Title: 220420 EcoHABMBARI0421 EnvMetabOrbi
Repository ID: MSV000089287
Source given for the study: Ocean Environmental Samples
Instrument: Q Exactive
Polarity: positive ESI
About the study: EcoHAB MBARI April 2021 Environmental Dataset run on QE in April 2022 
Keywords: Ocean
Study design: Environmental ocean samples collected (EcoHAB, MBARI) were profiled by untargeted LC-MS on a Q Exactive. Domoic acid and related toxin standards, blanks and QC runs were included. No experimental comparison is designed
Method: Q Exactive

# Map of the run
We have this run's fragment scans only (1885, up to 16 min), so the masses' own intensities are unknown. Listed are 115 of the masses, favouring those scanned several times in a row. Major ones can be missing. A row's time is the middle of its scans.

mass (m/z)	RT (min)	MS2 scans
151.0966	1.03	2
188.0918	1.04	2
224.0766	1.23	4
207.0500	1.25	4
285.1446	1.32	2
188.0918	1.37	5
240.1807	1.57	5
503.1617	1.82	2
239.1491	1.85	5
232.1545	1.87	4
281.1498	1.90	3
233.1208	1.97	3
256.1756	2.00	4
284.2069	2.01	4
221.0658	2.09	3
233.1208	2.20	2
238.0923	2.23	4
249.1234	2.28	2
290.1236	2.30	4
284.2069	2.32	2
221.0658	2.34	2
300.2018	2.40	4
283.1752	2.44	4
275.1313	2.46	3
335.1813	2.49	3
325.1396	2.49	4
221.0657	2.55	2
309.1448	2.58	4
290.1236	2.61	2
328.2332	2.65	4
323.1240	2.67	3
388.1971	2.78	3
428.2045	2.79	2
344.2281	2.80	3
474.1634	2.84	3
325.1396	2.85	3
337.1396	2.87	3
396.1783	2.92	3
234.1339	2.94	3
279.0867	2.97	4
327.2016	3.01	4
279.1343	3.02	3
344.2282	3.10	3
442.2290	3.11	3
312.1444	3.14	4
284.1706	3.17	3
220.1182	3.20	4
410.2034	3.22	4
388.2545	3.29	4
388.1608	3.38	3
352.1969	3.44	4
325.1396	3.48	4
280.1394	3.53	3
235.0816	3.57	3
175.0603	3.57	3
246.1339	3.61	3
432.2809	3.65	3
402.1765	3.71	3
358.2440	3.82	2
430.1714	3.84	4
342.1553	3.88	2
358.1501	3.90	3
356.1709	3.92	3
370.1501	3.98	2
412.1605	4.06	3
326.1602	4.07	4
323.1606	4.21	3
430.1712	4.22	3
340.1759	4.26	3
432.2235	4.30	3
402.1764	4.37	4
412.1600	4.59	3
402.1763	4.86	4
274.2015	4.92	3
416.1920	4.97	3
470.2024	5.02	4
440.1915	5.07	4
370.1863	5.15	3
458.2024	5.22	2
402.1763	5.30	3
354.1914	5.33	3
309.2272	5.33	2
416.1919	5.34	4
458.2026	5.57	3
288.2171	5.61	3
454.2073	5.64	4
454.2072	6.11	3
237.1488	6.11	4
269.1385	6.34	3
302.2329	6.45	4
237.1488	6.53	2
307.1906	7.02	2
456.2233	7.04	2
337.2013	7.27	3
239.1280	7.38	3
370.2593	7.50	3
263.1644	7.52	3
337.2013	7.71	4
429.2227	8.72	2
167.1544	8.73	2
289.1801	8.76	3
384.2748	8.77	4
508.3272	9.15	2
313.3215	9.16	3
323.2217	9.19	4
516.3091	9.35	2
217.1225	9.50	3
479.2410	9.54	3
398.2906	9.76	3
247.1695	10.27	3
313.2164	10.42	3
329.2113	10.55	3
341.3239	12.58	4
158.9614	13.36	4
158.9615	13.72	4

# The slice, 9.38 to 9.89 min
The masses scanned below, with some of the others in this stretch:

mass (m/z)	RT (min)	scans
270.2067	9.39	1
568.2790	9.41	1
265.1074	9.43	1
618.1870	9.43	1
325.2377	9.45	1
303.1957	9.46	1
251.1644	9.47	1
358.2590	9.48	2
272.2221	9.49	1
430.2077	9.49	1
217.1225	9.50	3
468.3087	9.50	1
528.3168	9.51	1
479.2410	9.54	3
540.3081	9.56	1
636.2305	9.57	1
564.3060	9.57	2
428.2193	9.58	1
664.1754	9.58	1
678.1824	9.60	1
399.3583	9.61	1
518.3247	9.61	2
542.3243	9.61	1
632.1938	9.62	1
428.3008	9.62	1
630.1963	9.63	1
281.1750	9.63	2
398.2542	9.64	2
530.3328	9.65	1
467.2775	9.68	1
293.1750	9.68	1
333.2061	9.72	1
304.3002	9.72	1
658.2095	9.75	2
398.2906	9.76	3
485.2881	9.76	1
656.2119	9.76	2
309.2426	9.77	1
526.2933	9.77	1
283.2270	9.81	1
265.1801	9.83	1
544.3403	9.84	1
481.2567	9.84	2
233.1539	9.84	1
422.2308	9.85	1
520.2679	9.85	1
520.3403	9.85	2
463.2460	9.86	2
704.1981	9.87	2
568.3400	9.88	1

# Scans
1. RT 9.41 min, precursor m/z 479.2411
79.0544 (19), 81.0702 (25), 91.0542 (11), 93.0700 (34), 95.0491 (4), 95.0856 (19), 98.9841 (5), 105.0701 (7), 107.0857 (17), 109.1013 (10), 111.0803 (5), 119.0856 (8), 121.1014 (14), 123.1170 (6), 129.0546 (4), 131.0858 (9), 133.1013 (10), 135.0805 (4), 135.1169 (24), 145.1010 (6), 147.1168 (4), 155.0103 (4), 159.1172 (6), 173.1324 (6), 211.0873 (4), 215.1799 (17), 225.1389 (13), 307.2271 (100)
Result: Likely the lipid LPG 16:3 (C22H39O9P, [M+H]+).

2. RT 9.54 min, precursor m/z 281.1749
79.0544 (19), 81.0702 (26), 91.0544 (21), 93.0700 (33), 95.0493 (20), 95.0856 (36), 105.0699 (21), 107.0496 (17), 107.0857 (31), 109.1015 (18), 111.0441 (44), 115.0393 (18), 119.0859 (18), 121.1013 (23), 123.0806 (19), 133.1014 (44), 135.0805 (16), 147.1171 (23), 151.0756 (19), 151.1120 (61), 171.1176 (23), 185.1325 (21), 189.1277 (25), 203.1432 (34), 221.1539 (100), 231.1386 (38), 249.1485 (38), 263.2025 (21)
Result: Assigned product ions: 249.1485 C15H21O3+, 231.1386 C15H19O2+, 221.1539 C14H21O2+, 151.1120 C10H15O+, 133.1014 C10H13+, 111.0441 C6H7O2+. The ion is C16H25O4+.

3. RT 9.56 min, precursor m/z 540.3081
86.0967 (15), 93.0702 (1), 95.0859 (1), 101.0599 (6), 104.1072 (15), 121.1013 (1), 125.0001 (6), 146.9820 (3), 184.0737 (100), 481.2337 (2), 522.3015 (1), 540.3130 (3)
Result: Tentative composition C26H48NNaO7P+.

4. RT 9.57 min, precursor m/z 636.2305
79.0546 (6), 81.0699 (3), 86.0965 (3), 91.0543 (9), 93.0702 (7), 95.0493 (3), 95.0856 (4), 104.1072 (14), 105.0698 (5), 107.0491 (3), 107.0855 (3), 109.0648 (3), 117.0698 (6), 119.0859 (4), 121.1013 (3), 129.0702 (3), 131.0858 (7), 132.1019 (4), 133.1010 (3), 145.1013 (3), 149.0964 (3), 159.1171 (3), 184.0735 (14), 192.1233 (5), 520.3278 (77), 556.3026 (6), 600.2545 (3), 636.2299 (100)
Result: Fragments with one fitting formula: 131.0858 C10H11+, 104.1072 C5H14NO+, 93.0702 C7H9+, 91.0543 C7H7+, 79.0546 C6H7+.

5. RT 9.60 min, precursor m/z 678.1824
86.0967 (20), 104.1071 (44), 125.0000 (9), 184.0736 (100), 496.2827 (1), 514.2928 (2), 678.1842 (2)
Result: Fragments with one fitting formula: 104.1071 C5H14NO+, 86.0967 C5H12N+.

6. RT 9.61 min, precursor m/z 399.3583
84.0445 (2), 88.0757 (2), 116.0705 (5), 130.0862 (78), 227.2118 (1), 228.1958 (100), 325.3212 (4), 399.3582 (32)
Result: Likely formula C23H46N2O3 ([M+H]+, ion C23H47N2O3+). Class: Carboxylic acids and derivatives.

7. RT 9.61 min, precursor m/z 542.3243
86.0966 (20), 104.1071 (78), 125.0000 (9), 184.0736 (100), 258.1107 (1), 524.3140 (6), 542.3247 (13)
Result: Level 3: LPC 20:5 | C28H48NO7P | [M+H]+.

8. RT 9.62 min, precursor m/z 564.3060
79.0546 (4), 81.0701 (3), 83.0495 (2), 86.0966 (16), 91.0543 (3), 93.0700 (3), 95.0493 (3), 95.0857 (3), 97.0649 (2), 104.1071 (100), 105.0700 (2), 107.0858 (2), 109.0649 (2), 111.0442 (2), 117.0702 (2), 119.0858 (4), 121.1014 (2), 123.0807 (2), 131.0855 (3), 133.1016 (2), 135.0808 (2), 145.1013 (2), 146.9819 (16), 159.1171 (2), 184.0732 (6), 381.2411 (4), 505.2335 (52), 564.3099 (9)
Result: Appears at about the same time as scan 7, and the two masses fit one molecule, C28H48NO7P, as [M+H]+ there and [M+Na]+ here. Losses from the precursor: C3H9N to 505.2335. Assigned ions: 505.2335 C25H39NaO7P+, 146.9819 C2H5NaO4P+, 119.0858 C9H11+, 104.1071 C5H14NO+, 86.0966 C5H12N+. Likely the lipid LPC 20:5 (C28H48NO7P, [M+Na]+).

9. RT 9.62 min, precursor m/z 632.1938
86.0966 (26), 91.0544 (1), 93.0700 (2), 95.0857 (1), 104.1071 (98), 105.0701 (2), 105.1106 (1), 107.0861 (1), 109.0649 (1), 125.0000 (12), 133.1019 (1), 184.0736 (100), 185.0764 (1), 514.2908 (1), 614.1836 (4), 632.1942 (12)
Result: Fragments with one fitting formula: 104.1071 C5H14NO+, 86.0966 C5H12N+. Formula candidates: C23H39NO17P+ 0.45.

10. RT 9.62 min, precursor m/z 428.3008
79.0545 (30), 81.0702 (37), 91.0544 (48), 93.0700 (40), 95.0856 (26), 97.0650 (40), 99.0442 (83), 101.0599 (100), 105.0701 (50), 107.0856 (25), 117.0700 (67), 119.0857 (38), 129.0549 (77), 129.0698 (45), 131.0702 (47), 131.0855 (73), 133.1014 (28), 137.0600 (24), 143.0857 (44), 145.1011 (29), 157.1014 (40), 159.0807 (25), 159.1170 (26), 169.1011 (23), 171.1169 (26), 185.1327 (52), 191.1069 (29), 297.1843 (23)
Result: The ion is C23H42NO6+.

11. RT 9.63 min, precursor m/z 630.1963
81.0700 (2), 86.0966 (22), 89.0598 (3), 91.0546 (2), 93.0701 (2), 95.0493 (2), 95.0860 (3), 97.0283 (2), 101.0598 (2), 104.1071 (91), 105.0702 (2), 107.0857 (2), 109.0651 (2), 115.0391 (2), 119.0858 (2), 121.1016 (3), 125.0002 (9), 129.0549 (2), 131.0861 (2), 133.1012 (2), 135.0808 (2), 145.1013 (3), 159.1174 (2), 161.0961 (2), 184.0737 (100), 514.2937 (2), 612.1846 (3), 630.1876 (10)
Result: Fragments with one fitting formula: 104.1071 C5H14NO+, 86.0966 C5H12N+. Formula candidates: C27H37NO14P+ 0.28.

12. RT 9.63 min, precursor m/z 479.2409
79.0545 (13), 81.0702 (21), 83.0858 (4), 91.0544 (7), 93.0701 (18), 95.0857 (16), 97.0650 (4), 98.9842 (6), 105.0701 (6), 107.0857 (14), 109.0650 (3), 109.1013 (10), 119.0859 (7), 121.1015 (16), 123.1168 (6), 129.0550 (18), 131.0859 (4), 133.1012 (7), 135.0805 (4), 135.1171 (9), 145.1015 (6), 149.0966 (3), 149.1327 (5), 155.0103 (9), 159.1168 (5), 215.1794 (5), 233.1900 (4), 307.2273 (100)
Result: Peaks explained: 307.2273 C19H31O3+, 81.0702 C6H9+. Likely the lipid LPG 16:3 (C22H39O9P, [M+H]+).

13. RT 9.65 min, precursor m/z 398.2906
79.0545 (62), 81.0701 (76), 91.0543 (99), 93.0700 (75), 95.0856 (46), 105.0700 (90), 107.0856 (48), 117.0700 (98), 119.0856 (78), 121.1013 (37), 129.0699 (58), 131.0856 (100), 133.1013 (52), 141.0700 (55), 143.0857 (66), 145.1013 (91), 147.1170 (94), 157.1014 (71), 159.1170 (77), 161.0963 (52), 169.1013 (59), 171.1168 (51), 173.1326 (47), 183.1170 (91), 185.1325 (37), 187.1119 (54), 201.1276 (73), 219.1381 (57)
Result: Fragment formulas: 131.0856 C10H11+, 91.0543 C7H7+. Likely formula C22H36O5 ([M+NH4]+, ion C22H40NO5+).

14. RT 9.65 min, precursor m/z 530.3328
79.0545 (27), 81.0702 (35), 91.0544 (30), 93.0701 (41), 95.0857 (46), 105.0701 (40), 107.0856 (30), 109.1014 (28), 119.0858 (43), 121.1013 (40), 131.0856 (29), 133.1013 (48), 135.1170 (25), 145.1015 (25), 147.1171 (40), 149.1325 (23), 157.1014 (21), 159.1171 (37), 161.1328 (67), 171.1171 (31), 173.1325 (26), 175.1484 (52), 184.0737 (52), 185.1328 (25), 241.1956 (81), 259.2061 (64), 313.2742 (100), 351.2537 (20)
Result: Formula candidates: C27H48NO9+ 0.87. Under C27H48NO9+: assigned ions: 313.2742 C19H37O3+, 241.1956 C18H25+, 161.1328 C12H17+.

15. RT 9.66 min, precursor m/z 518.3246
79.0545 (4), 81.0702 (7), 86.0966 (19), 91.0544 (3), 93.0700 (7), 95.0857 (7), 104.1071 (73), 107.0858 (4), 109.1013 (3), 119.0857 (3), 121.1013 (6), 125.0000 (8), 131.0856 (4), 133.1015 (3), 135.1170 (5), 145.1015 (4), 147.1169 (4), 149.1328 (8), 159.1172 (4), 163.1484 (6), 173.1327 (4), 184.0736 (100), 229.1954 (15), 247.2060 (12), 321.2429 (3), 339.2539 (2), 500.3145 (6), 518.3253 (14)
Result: Fragments are those of a lysophosphatidylcholine. Mass fits LPC 18:3, C26H48NO7P, as [M+H]+.

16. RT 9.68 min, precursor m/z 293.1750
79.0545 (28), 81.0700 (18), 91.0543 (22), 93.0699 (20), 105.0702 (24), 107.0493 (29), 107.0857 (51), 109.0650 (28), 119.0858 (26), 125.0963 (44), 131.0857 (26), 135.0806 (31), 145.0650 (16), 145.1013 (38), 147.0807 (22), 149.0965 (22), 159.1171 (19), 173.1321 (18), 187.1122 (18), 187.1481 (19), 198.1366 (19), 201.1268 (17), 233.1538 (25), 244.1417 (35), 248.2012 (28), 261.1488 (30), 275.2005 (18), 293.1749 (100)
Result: The ion is C17H25O4+.

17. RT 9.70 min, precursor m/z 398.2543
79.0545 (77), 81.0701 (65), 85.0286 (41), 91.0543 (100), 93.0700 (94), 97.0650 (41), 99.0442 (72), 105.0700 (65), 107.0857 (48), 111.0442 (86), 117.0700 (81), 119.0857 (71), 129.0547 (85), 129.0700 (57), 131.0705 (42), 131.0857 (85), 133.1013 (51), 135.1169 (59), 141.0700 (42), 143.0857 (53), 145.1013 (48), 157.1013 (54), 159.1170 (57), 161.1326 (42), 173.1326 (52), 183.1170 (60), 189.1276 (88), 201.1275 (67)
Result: Likely formula C21H32O6 ([M+NH4]+, ion C21H36NO6+).

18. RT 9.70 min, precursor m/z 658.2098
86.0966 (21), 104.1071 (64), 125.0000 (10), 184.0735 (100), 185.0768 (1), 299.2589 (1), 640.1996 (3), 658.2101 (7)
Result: Fragments with one fitting formula: 104.1071 C5H14NO+, 86.0966 C5H12N+.

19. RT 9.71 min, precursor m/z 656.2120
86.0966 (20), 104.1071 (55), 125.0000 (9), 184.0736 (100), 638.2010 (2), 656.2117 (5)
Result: Fragments with one fitting formula: 104.1071 C5H14NO+, 86.0966 C5H12N+. Formula candidates: C29H39NO14P+ 0.31.

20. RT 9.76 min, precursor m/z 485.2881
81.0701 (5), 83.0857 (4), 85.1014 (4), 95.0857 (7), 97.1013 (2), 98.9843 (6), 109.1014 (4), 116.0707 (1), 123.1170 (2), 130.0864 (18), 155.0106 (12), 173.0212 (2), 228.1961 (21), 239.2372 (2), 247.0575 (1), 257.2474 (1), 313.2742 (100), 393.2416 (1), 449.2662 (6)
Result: Fragments: 313.2742 C19H37O3+, 155.0106 C3H8O5P+, 98.9843 H4O4P+, 95.0857 C7H11+. Lipid LPG 16:0 (C22H45O9P, [M+H]+); chains and positions are not fixed.

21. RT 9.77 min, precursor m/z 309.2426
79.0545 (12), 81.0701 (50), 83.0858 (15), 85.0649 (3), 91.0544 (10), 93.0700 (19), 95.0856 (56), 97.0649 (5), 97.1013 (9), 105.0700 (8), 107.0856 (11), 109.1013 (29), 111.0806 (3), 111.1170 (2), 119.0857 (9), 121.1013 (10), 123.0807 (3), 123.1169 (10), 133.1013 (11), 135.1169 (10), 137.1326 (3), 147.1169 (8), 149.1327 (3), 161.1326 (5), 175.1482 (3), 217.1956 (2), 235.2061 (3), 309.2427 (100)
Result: The ion is C19H33O3+.

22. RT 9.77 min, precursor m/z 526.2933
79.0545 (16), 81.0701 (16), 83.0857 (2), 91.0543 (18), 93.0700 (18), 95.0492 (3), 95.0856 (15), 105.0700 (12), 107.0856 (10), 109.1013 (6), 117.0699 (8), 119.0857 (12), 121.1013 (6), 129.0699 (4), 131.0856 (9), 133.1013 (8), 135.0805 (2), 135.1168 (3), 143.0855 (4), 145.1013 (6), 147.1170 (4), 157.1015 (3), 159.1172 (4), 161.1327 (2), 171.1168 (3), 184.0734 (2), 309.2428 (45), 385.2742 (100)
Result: lysophosphatidylethanolamine; LPE 22:6; C27H44NO7P; [M+H]+. The chain is known only by its carbons and double bonds.

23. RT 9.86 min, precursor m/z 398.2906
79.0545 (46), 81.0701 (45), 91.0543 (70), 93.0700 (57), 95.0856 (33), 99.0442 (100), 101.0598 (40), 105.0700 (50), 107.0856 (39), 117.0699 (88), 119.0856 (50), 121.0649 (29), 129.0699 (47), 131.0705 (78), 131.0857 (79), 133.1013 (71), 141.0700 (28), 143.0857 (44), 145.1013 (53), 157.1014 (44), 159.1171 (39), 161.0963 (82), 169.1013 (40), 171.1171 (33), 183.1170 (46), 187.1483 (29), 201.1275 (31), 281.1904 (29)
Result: Likely formula C22H36O5 ([M+NH4]+, ion C22H40NO5+). Class: Fatty Acyls.

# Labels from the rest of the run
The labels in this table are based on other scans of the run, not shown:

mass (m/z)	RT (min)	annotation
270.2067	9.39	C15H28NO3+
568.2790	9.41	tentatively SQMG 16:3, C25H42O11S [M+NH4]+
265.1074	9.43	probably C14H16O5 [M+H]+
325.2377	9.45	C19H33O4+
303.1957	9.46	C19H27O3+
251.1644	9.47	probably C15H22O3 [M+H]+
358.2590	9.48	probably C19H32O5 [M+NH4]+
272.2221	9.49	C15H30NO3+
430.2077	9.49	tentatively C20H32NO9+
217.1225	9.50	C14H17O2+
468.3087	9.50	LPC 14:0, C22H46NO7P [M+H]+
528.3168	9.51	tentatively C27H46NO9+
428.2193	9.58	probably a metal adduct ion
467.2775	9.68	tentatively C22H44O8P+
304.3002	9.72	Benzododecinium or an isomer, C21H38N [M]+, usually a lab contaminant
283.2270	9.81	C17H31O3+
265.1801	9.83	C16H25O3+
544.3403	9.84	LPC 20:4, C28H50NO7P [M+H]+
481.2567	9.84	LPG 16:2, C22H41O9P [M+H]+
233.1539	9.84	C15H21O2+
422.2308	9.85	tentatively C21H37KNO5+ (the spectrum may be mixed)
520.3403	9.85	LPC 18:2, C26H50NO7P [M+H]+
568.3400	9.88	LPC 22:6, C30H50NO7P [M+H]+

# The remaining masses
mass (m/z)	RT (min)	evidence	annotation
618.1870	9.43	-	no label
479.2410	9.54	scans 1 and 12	likely LPG 16:3, C22H39O9P [M+H]+
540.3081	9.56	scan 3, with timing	probably [M+Na]+ of the molecule that gives 518.3247 (LPC 18:3)
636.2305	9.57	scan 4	no label
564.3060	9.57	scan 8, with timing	probably [M+Na]+ of the molecule that gives 542.3243 (LPC 20:5)
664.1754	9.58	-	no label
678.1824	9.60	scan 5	no label
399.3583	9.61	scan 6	probably C23H46N2O3 [M+H]+
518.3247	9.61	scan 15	LPC 18:3, C26H48NO7P [M+H]+
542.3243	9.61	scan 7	LPC 20:5, C28H48NO7P [M+H]+
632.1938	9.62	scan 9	no label
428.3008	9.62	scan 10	C23H42NO6+
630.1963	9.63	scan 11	no label
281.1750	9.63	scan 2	C16H25O4+
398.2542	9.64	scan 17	probably C21H32O6 [M+NH4]+
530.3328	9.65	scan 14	no label
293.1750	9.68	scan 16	C17H25O4+
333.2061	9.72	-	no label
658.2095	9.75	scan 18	no label
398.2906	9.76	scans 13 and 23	probably C22H36O5 [M+NH4]+
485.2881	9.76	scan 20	LPG 16:0, C22H45O9P [M+H]+
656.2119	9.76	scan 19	no label
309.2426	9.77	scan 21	C19H33O3+
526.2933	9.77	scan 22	LPE 22:6, C27H44NO7P [M+H]+
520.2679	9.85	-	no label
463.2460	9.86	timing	probably [M+H-H2O]+ of the molecule that gives 481.2567 (LPG 16:2)
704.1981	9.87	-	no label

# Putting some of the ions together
- At 9.61 min, 2 masses probably come from one molecule, LPC 18:3 (C26H48NO7P): 518.3247 [M+H]+ and 540.3081 [M+Na]+.
- At 9.61 min, 2 masses probably come from one molecule, LPC 20:5 (C28H48NO7P): 542.3243 [M+H]+ and 564.3060 [M+Na]+.
- At 9.84 min, 2 masses probably come from one molecule, LPG 16:2 (C22H41O9P): 481.2567 [M+H]+ and 463.2460 [M+H-H2O]+.